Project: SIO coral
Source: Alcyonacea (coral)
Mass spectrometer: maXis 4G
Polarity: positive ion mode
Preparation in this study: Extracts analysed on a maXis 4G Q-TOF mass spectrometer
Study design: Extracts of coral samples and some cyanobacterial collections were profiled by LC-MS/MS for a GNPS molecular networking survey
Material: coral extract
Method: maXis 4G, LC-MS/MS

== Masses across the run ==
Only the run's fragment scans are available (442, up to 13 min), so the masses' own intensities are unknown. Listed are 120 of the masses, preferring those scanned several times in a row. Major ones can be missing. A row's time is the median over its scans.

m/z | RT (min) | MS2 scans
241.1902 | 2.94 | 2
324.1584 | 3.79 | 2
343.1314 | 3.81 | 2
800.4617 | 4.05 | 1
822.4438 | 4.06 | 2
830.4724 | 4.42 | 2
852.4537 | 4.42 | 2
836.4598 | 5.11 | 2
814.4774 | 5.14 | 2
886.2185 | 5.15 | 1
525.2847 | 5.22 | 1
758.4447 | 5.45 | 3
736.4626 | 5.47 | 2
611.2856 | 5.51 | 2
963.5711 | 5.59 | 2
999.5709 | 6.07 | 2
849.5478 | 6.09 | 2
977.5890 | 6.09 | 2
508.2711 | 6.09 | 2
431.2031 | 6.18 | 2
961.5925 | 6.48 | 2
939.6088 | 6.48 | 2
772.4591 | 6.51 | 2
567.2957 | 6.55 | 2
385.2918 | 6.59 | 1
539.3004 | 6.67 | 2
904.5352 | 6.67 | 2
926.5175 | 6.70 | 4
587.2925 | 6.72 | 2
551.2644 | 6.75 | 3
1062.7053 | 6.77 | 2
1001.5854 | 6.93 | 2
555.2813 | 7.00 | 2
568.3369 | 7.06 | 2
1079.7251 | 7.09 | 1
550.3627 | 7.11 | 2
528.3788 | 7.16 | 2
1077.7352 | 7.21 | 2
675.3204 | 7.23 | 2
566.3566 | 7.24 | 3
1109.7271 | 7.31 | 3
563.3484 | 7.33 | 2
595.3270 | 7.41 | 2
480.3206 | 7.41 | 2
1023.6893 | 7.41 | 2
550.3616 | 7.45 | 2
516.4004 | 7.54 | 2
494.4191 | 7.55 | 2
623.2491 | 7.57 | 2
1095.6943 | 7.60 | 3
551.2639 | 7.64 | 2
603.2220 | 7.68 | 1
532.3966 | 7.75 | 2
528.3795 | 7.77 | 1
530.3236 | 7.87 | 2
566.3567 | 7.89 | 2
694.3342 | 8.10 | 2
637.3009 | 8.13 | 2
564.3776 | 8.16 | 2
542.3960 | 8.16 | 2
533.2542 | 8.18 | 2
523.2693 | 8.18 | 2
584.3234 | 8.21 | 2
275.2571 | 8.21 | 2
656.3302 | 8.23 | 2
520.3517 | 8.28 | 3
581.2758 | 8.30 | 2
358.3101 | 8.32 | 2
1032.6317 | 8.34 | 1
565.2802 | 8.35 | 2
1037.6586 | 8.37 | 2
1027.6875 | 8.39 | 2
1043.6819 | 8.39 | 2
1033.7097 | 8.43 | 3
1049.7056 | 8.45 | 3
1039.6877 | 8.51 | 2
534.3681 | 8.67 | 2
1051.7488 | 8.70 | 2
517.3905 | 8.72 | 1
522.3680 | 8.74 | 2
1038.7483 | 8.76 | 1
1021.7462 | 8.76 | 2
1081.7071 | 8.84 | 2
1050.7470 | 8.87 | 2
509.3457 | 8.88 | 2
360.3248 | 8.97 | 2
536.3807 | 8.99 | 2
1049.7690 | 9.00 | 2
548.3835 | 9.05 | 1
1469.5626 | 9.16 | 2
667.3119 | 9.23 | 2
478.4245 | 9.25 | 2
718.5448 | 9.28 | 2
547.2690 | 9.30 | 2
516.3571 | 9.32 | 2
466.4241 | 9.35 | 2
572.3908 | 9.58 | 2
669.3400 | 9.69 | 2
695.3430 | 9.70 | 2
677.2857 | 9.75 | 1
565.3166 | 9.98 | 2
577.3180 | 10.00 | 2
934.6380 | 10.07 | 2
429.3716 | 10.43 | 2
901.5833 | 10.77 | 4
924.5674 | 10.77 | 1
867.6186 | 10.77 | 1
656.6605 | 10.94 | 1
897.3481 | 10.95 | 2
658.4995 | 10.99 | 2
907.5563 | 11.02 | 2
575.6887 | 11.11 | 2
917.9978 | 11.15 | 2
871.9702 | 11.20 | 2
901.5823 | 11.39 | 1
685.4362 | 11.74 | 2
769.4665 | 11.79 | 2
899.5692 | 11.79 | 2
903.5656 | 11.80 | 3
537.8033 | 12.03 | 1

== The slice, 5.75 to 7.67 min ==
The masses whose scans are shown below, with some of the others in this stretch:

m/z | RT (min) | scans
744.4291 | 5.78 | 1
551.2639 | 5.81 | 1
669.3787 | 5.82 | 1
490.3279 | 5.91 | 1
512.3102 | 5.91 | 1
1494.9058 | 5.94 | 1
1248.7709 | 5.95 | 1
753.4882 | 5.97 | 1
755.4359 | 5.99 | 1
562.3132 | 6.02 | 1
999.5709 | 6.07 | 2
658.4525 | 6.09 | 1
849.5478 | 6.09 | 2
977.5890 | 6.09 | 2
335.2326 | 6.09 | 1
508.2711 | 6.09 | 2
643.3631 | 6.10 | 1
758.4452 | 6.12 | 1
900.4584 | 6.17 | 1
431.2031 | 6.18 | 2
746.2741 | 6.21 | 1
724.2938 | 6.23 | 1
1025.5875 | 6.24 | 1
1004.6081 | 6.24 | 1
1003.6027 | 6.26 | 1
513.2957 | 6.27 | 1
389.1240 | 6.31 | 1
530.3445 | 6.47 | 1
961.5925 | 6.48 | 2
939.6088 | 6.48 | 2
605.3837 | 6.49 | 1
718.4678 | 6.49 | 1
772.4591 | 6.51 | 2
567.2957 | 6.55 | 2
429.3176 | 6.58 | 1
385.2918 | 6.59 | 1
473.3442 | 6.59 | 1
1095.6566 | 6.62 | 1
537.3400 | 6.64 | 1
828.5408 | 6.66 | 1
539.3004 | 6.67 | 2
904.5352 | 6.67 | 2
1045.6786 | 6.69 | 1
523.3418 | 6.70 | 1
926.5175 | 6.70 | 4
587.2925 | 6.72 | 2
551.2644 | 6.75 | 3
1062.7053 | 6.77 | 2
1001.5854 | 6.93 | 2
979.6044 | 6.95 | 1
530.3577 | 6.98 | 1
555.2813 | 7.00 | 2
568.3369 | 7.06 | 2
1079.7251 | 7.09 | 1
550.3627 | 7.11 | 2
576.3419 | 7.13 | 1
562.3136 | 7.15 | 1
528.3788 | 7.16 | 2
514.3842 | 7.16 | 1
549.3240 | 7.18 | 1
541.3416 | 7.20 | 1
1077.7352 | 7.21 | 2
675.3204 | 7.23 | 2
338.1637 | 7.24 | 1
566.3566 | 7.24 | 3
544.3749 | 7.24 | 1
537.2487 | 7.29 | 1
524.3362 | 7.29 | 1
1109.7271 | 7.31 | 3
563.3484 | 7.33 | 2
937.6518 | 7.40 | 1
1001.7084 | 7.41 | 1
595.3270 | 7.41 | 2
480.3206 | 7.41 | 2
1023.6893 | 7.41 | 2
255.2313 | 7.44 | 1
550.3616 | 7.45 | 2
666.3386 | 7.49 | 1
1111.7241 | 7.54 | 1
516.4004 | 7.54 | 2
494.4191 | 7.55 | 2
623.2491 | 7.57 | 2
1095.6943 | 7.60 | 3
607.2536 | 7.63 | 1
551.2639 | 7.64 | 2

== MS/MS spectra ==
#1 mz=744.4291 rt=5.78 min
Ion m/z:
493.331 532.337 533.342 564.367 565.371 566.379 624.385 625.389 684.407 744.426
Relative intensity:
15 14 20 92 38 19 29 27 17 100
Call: Mass differences fit C2H4O2 to 684.407, C6H12O6 to 564.367. Candidate ion formulas, none certain: C39H63NNaO11+ 0.11. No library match.

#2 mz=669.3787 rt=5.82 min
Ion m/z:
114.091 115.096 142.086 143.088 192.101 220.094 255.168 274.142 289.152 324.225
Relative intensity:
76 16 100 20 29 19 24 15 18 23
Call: By mass alone: 114.091 C6H12NO+. No formula scored well. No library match.

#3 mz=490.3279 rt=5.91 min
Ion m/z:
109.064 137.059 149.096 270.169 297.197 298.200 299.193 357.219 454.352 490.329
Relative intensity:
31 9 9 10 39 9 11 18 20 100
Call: Mass differences fit HCl to 454.352. By mass alone: 149.096 C10H13O+. No formula scored well. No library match.

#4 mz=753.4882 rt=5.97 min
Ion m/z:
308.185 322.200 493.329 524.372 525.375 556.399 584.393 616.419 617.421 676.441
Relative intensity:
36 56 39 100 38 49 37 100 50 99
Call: Ion formula probably C40H69N2O11+. Another ion of the same compound would help confirm this. Confidence 0.64.
Peaks:
  676.441 = C38H62NO9+ (loss of C2H7NO2)
  617.421 = C33H61O10+
  616.419 = C36H58NO7+
  584.393 = C32H56O9+•
  556.399 = C34H54NO5+
  322.200 = C18H28NO4+
  308.185 = C17H26NO4+

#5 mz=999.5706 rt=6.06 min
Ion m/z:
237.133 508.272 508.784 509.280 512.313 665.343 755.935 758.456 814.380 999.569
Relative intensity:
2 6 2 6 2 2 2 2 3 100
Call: Ion C52H80N8NaO8S+, likely [M+Na]+ of C52H80N8O8S; structure open. Another ion of the same compound would help confirm this. Confidence 0.75.
Peaks:
  999.569 = C52H80N8NaO8S+ precursor
  814.380 = C42H57N5NaO8S+

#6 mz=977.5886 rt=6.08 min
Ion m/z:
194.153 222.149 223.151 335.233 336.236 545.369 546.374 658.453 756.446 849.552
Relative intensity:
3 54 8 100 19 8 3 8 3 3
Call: Appears at about the same time as scan 5, and the two masses fit one molecule, C52H80N8O8S, as [M+Na]+ there and [M+H]+ here. Tentatively Apramide A, C#CCCCCC(C)C(=O)N(C)C(C)C(=O)N(C)C(C(=O)N1CCCC1C(=O)N(C)C(C(=O)N(C)C(C(=O)N(C)C(Cc1ccc(OC)cc1)C(=O)N(C)Cc1nccs1)C(C)C)C(C)C)C(C)C or a related isomer (C52H80N8O8S, [M+H]+). Confidence 0.51.
Chance of each structure for C52H80N8O8S [M+H]+:
  0.31 Apramide A, C#CCCCCC(C)C(=O)N(C)C(C)C(=O)N(C)C(C(=O)N1CCCC1C(=O)N(C)C(C(=O)N(C)C(C(=O)N(C)C(Cc1ccc(OC)cc1)C(=O)N(C)Cc1nccs1)C(C)C)C(C)C)C(C)C
  0.69 something else

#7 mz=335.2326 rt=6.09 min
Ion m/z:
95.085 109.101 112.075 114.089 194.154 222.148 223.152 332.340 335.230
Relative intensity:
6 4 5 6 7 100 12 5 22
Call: Ion formula probably C19H31N2O3+. Confidence 0.70.
Peaks:
  335.230 = C19H31N2O3+ precursor
  222.148 = C13H20NO2+
  194.154 = C12H20NO+
  112.075 = C6H10NO+
  109.101 = C8H13+
  95.085 = C7H11+

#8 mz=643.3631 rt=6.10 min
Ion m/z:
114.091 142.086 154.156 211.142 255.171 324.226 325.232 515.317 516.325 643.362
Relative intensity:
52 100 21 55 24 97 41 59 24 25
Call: By mass alone: 114.091 C6H12NO+. No formula scored well. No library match.

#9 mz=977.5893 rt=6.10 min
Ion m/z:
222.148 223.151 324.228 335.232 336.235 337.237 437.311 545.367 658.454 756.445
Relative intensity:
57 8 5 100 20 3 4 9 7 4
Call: Comes out with scan 5, and the two masses fit one molecule, C52H80N8O8S, as [M+Na]+ there and [M+H]+ here. Tentatively Apramide A, C#CCCCCC(C)C(=O)N(C)C(C)C(=O)N(C)C(C(=O)N1CCCC1C(=O)N(C)C(C(=O)N(C)C(C(=O)N(C)C(Cc1ccc(OC)cc1)C(=O)N(C)Cc1nccs1)C(C)C)C(C)C)C(C)C or a related isomer (C52H80N8O8S, [M+H]+). Confidence 0.51. Class: Peptidomimetics.
Chance of each structure for C52H80N8O8S [M+H]+:
  0.31 Apramide A, C#CCCCCC(C)C(=O)N(C)C(C)C(=O)N(C)C(C(=O)N1CCCC1C(=O)N(C)C(C(=O)N(C)C(C(=O)N(C)C(Cc1ccc(OC)cc1)C(=O)N(C)Cc1nccs1)C(C)C)C(C)C)C(C)C
  0.69 something else
Peaks:
  324.228 = C17H30N3O3+

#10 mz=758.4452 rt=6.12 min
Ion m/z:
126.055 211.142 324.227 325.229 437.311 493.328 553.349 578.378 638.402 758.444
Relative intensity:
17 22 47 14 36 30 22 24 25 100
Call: By mass alone: 126.055 C6H8NO2+. No formula scored well. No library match.

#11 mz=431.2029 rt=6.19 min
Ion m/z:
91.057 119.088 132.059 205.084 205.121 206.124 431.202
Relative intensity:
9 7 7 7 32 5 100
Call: Ion C22H32NaO7+, likely [M+Na]+ of C22H32O7; structure open. This scan alone may not settle the call. Confidence 0.81.
Chance of each structure for C22H32O7 [M+Na]+:
  0.40 Anaenoic acid, CCCCCc1cccc(OC)c1C(=O)OC(C(=O)OC(C)C(=O)O)C(C)CC
  0.60 something else
Peaks:
  431.202 = C22H32NaO7+ precursor
  205.121 = C13H17O2+
  205.084 = C10H14NaO3+

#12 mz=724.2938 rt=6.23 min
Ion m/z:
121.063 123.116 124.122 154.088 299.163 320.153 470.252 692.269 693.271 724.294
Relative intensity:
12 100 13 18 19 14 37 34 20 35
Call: Mass differences fit CH4O to 692.269. By mass alone: 123.116 C9H15+. No formula scored well. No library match.

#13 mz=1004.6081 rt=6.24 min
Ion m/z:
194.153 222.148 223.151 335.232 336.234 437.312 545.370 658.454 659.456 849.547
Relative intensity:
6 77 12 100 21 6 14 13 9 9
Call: Ion C54H83N8O8S+, likely [M+H]+ of C54H82N8O8S; structure open. The selected precursor is its M+1 isotope peak. Confidence 0.70.

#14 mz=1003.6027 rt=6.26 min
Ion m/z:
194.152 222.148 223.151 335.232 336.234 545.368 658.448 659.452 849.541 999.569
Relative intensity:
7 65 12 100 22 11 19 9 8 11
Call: Ion C54H83N8O8S+, likely [M+H]+ of C54H82N8O8S; structure open. Confidence 0.75. Class: Peptidomimetics.
Chance of each structure for C54H82N8O8S [M+H]+:
  0.44 Apramide D, C#CCCCCC(C)C(=O)N(C)C(C)C(=O)N(C)C(C(=O)N1CCCC1C(=O)N(C)C(C(=O)N(C)C(C(=O)N(C)C(Cc1ccc(OC)cc1)C(=O)N1CCCC1c1nccs1)C(C)C)C(C)C)C(C)C
  0.56 something else

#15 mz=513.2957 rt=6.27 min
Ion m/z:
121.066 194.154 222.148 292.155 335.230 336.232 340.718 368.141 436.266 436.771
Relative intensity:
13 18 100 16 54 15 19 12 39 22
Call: Ion formula probably C29H41N2O6+. Confidence 0.54.
Peaks:
  436.266 = C24H38NO6+ (loss of C5H3N)
  335.230 = C19H31N2O3+
  292.155 = C19H20N2O+•
  222.148 = C13H20NO2+
  194.154 = C12H20NO+

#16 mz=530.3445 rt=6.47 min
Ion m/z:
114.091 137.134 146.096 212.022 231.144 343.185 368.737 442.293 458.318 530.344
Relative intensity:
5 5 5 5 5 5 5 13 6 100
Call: By mass alone: 146.096 C10H12N+, 114.091 C6H12NO+. No formula scored well. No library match.

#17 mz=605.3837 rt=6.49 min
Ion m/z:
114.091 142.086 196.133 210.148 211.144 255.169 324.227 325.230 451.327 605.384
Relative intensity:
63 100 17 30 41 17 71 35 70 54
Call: By mass alone: 114.091 C6H12NO+. No formula scored well. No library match.

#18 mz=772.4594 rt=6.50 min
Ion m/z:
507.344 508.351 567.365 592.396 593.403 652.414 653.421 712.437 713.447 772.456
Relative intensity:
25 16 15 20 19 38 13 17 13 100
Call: Mass differences fit C2H4O2 to 712.437, C6H12O6 to 592.396. No formula scored well. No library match.

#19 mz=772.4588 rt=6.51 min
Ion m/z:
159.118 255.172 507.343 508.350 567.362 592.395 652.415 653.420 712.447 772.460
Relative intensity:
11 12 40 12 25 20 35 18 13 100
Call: Mass differences fit C6H12O6 to 592.395. No formula scored well. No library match.

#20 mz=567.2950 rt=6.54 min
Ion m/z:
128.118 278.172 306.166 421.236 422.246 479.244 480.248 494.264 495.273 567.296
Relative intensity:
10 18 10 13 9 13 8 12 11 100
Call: Ion C34H39N4O4+, likely [M+H]+ of C34H38N4O4; structure open. Confidence 0.81. Class: Tetrapyrroles and derivatives. This scan alone may not settle the call.
Peaks:
  567.296 = C34H39N4O4+ precursor
  495.273 = C31H35N4O2+ (loss of C3H4O2)
  494.264 = C31H34N4O2+•
  480.248 = C30H32N4O2+•
  422.246 = C30H32NO+
  278.172 = C14H22N4O2+•
  128.118 = C6H14N3+

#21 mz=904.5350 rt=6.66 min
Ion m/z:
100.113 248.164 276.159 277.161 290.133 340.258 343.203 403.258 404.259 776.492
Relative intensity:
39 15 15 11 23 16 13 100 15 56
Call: Ion C49H74N7O7S+, likely [M+H]+ of C49H73N7O7S; structure open. Confidence 0.74. Class: Carboxylic acids and derivatives.
Peaks:
  340.258 = C18H34N3O3+
  290.133 = C11H20N3O6+
  100.113 = C6H14N+

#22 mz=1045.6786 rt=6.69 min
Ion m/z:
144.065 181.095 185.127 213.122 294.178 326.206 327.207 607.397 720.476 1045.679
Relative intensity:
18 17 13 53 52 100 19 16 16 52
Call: Tentatively Norlyngbyastatin 2, CCC1CCCC(O)C(C)C(=O)OC(C)C(C)CC=C(C)C(=O)CC(=O)N(C)C(C(C)CC)C(=O)N(C)C(C(C)C)C(=O)N(C)C(COC)C(=O)N2CCCC2C(=O)N(C)C(C(C)C)C(=O)N2CCCC2C(=O)O1 or a related isomer (C55H92N6O13, [M+H]+). Confidence 0.68. Class: Peptidomimetics.
Peaks:
  1045.679 = C55H93N6O13+ precursor
  326.206 = C16H28N3O4+
  213.122 = C10H17N2O3+
  144.065 = C6H10NO3+

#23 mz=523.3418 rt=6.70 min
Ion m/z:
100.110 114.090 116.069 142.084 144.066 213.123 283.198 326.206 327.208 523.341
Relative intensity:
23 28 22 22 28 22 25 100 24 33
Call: By mass alone: 144.066 C6H10NO3+, 116.069 C5H10NO2+. No formula scored well. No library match.

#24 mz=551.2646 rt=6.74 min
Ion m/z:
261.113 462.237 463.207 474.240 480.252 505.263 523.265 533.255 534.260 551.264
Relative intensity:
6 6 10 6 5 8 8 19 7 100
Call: Mass differences fit H2O to 533.255. No formula scored well. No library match.

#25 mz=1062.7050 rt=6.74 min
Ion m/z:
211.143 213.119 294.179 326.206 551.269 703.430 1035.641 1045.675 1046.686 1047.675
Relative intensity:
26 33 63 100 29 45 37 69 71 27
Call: Comes out with scan 22, and together they fit one molecule, C55H92N6O13, as [M+H]+ there and [M+NH4]+ here. So this ion is probably C55H96N7O13+.
Chance of each structure for C55H92N6O13 [M+NH4]+:
  0.51 Norlyngbyastatin 2, CCC1CCCC(O)C(C)C(=O)OC(C)C(C)CC=C(C)C(=O)CC(=O)N(C)C(C(C)CC)C(=O)N(C)C(C(C)C)C(=O)N(C)C(COC)C(=O)N2CCCC2C(=O)N(C)C(C(C)C)C(=O)N2CCCC2C(=O)O1
  0.49 something else
Peaks:
  1047.675 = C54H93N7O13+•
  1046.686 = C55H94N6O13+•
  1045.675 = C55H93N6O13+ (loss of NH3)
  326.206 = C16H28N3O4+
  294.179 = C15H24N3O3+
  213.119 = C5H17N4O5+
  211.143 = C11H19N2O2+

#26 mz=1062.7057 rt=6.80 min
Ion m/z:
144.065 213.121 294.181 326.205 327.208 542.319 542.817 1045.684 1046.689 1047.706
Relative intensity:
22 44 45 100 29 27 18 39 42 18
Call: Comes out with scan 22, and the two masses fit one molecule, C55H92N6O13, as [M+H]+ there and [M+NH4]+ here. That would make the ion C55H96N7O13+.
Chance of each structure for C55H92N6O13 [M+NH4]+:
  0.44 Norlyngbyastatin 2, CCC1CCCC(O)C(C)C(=O)OC(C)C(C)CC=C(C)C(=O)CC(=O)N(C)C(C(C)CC)C(=O)N(C)C(C(C)C)C(=O)N(C)C(COC)C(=O)N2CCCC2C(=O)N(C)C(C(C)C)C(=O)N2CCCC2C(=O)O1
  0.56 something else
Peaks:
  1046.689 = C55H94N6O13+•
  326.205 = C16H28N3O4+
  294.181 = C15H24N3O3+
  213.121 = C8H15N5O2+•
  144.065 = C6H10NO3+

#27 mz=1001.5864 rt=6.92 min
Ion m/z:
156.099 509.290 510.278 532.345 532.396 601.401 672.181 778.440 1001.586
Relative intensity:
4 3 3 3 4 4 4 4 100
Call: Ion formula probably C52H82N8NaO8S+. Another ion of the same compound would help confirm this. Confidence 0.74.

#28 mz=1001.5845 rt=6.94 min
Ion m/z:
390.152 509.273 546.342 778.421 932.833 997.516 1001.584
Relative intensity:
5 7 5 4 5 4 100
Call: Ion C52H82N8NaO8S+, likely [M+Na]+ of C52H82N8O8S; structure open. Another ion of the same compound would help confirm this. Confidence 0.70.

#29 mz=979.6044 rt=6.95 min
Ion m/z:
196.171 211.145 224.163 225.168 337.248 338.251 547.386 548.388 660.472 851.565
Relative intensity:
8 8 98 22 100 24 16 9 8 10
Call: Appears at about the same time as scan 28, and together they fit one molecule, C52H82N8O8S, as [M+Na]+ there and [M+H]+ here. So this ion is probably C52H83N8O8S+.
Chance of each structure for C52H82N8O8S [M+H]+:
  0.44 Apramide C, C=CCCCCC(C)C(=O)N(C)C(C)C(=O)N(C)C(C(=O)N1CCCC1C(=O)N(C)C(C(=O)N(C)C(C(=O)N(C)C(Cc1ccc(OC)cc1)C(=O)N(C)Cc1nccs1)C(C)C)C(C)C)C(C)C
  0.56 something else
Peaks:
  224.163 = C13H22NO2+

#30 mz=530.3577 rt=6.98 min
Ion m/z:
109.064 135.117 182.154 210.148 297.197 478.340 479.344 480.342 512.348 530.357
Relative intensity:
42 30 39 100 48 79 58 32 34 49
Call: Mass differences fit H2O to 512.348. By mass alone: 135.117 C10H15+. No formula scored well. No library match.

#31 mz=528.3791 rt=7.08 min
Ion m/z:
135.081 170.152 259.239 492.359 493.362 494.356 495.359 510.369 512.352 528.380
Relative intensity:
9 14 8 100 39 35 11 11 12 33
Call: Mass differences fit H2O to 510.369, 2 H2O to 492.359. By mass alone: 135.081 C9H11O+. No formula scored well. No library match.

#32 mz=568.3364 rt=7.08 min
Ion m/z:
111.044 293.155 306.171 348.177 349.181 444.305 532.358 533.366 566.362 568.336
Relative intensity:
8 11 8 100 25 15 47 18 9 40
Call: Mass differences fit HCl to 532.358. By mass alone: 111.044 C6H7O2+. No formula scored well. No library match.

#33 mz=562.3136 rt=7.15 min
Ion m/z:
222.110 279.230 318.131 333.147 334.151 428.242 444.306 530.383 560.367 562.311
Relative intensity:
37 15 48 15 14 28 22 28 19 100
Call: No formula scored well. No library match.

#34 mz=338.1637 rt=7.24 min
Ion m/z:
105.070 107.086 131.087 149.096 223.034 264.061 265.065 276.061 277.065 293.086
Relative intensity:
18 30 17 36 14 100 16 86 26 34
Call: By mass alone: 105.070 C8H9+. No formula scored well. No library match.

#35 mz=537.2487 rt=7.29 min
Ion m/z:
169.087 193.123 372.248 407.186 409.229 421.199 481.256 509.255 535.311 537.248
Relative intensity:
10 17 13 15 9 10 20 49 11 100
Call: Mass differences fit CO to 509.255. No formula scored well. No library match.

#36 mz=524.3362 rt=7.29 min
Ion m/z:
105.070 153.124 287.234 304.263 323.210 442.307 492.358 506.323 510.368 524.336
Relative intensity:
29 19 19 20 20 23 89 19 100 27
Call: By mass alone: 105.070 C8H9+. No formula scored well. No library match.

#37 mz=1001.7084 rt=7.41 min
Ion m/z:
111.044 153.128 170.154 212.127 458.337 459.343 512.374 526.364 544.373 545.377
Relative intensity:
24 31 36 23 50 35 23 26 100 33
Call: By mass alone: 170.154 C10H20NO+, 111.044 C6H7O2+. No formula scored well. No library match.

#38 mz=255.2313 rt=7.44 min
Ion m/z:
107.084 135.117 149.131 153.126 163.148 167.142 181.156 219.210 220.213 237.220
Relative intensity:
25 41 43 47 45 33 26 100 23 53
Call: Composition C16H31O2+; not identified further. Confidence 1.00.
Peaks:
  237.220 = C16H29O+ (loss of H2O)
  219.210 = C16H27+ (loss of 2 H2O)
  167.142 = C11H19O+ (loss of C5H12O)
  153.126 = C10H17O+
  135.117 = C10H15+
  107.084 = C8H11+

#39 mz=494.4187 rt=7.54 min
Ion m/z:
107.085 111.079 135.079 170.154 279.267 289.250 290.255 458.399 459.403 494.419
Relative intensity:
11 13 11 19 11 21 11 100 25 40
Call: Candidate ion formulas, none certain: C30H56NO4+ 0.68. If C30H56NO4+: peaks explained: 458.399 C30H52NO2+, 289.250 C20H33O+, 279.267 C19H35O+, 170.154 C10H20NO+, 107.085 C8H11+. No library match.

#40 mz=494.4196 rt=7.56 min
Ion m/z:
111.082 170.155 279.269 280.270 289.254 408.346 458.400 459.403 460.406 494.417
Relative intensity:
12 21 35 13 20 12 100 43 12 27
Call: No formula scored well. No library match.

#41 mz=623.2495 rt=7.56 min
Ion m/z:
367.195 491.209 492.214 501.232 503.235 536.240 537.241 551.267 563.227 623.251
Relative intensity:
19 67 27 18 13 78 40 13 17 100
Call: Ion formula probably C35H35N4O7+. Confidence 0.54.
Chance of each structure for C35H34N4O7 [M+H]+:
  0.12 C=CC1=C(C)C2=NC1=CC1=NC(=CC3=NC4=C(C5=NC(=C2)C(C)C5CCC(=O)O)C(O)(C(=O)OC)OC(=O)C4=C3C)C(CC)=C1C (in silico)
  0.88 something else
Peaks:
  623.251 = C35H35N4O7+ precursor
  563.227 = C33H31N4O5+ (loss of C2H4O2)
  491.209 = C30H27N4O3+

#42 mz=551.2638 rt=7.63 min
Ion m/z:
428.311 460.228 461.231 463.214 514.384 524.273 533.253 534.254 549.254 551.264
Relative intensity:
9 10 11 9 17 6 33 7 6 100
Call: Mass differences fit H2O to 533.253. No formula scored well. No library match.

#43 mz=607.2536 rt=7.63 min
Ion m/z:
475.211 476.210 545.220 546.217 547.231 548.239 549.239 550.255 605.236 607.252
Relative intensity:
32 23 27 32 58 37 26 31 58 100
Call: Ion formula probably C35H35N4O6+.

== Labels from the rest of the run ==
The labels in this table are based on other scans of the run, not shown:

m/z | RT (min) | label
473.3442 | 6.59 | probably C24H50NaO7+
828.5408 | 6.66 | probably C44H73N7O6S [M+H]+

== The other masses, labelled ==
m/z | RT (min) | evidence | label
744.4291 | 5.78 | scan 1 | unknown
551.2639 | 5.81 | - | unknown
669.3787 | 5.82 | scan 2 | unknown
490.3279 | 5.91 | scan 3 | unknown
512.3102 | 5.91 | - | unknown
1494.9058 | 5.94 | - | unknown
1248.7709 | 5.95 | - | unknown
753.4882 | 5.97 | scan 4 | tentatively C40H69N2O11+
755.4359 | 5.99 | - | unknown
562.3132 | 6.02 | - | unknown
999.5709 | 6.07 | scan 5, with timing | probably [M+Na]+ of the molecule that gives 977.5890 (tentatively Apramide A or an isomer)
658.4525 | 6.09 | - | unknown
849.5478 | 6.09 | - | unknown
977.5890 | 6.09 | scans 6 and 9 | tentatively Apramide A or an isomer, C52H80N8O8S [M+H]+
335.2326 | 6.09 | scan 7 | tentatively C19H31N2O3+
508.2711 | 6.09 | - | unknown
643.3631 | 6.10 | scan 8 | unknown
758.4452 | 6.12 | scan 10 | unknown
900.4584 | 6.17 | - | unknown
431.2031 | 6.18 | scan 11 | probably C22H32O7 [M+Na]+
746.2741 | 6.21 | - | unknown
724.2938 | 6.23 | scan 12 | unknown
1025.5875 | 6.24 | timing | probably [M+Na]+ of the molecule that gives 1003.6027 (C54H82N8O8S)
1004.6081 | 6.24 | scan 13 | perhaps an isotope peak of C54H83N8O8S+
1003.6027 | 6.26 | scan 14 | probably C54H82N8O8S [M+H]+
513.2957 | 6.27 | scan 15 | tentatively C29H41N2O6+
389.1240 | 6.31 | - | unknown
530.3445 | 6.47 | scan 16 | unknown
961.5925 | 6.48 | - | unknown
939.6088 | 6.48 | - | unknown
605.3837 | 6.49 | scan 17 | unknown
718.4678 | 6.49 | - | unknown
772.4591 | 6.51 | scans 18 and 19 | unknown
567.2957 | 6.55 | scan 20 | probably C34H38N4O4 [M+H]+
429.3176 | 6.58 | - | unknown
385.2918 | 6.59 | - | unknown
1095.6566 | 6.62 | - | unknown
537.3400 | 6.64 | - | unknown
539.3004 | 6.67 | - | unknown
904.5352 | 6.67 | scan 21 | probably C49H73N7O7S [M+H]+
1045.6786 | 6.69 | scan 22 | tentatively Norlyngbyastatin 2 or an isomer, C55H92N6O13 [M+H]+
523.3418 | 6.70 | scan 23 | unknown
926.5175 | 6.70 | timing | probably [M+Na]+ of the molecule that gives 904.5352 (C49H73N7O7S)
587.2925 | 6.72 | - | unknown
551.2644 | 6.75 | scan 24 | unknown
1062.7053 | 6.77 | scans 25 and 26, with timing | probably [M+NH4]+ of the molecule that gives 1045.6786 (tentatively Norlyngbyastatin 2 or an isomer)
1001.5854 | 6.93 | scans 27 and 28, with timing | probably [M+Na]+ of the molecule that gives 979.6044 (C52H82N8O8S)
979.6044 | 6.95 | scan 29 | probably C52H82N8O8S [M+H]+
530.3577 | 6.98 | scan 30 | unknown
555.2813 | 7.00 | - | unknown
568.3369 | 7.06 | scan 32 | unknown
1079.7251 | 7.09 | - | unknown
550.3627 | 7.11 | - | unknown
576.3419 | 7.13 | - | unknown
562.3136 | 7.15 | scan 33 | unknown
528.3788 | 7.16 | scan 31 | unknown
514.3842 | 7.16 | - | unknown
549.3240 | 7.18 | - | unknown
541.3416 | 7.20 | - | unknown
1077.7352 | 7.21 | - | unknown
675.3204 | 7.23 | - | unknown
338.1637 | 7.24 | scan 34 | unknown
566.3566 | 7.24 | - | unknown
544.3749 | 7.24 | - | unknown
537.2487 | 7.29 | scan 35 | unknown
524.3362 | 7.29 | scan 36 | unknown
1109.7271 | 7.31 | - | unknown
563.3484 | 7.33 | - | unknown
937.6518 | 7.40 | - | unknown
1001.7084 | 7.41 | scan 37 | unknown
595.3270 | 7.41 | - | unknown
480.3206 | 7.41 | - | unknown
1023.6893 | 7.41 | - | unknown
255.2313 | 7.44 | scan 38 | C16H31O2+
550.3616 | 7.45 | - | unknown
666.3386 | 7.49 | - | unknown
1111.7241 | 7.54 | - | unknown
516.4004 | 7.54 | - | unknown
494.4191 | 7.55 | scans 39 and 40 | unknown
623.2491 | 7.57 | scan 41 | tentatively C35H35N4O7+
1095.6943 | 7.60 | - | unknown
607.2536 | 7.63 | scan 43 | tentatively C35H35N4O6+
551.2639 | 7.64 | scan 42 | unknown

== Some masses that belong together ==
- At 6.09 min, 2 masses probably come from one molecule, tentatively Apramide A or an isomer (C52H80N8O8S): 977.5890 [M+H]+ and 999.5709 [M+Na]+.
- At 6.26 min, 2 masses probably come from one molecule, C54H82N8O8S: 1003.6027 [M+H]+ and 1025.5875 [M+Na]+.
- At 6.67 min, 2 masses probably come from one molecule, C49H73N7O7S: 904.5352 [M+H]+ and 926.5175 [M+Na]+.
- At 6.69 min, 2 masses probably come from one molecule, tentatively Norlyngbyastatin 2 or an isomer (C55H92N6O13): 1045.6786 [M+H]+ and 1062.7053 [M+NH4]+.
- At 6.95 min, 2 masses probably come from one molecule, C52H82N8O8S: 979.6044 [M+H]+ and 1001.5854 [M+Na]+.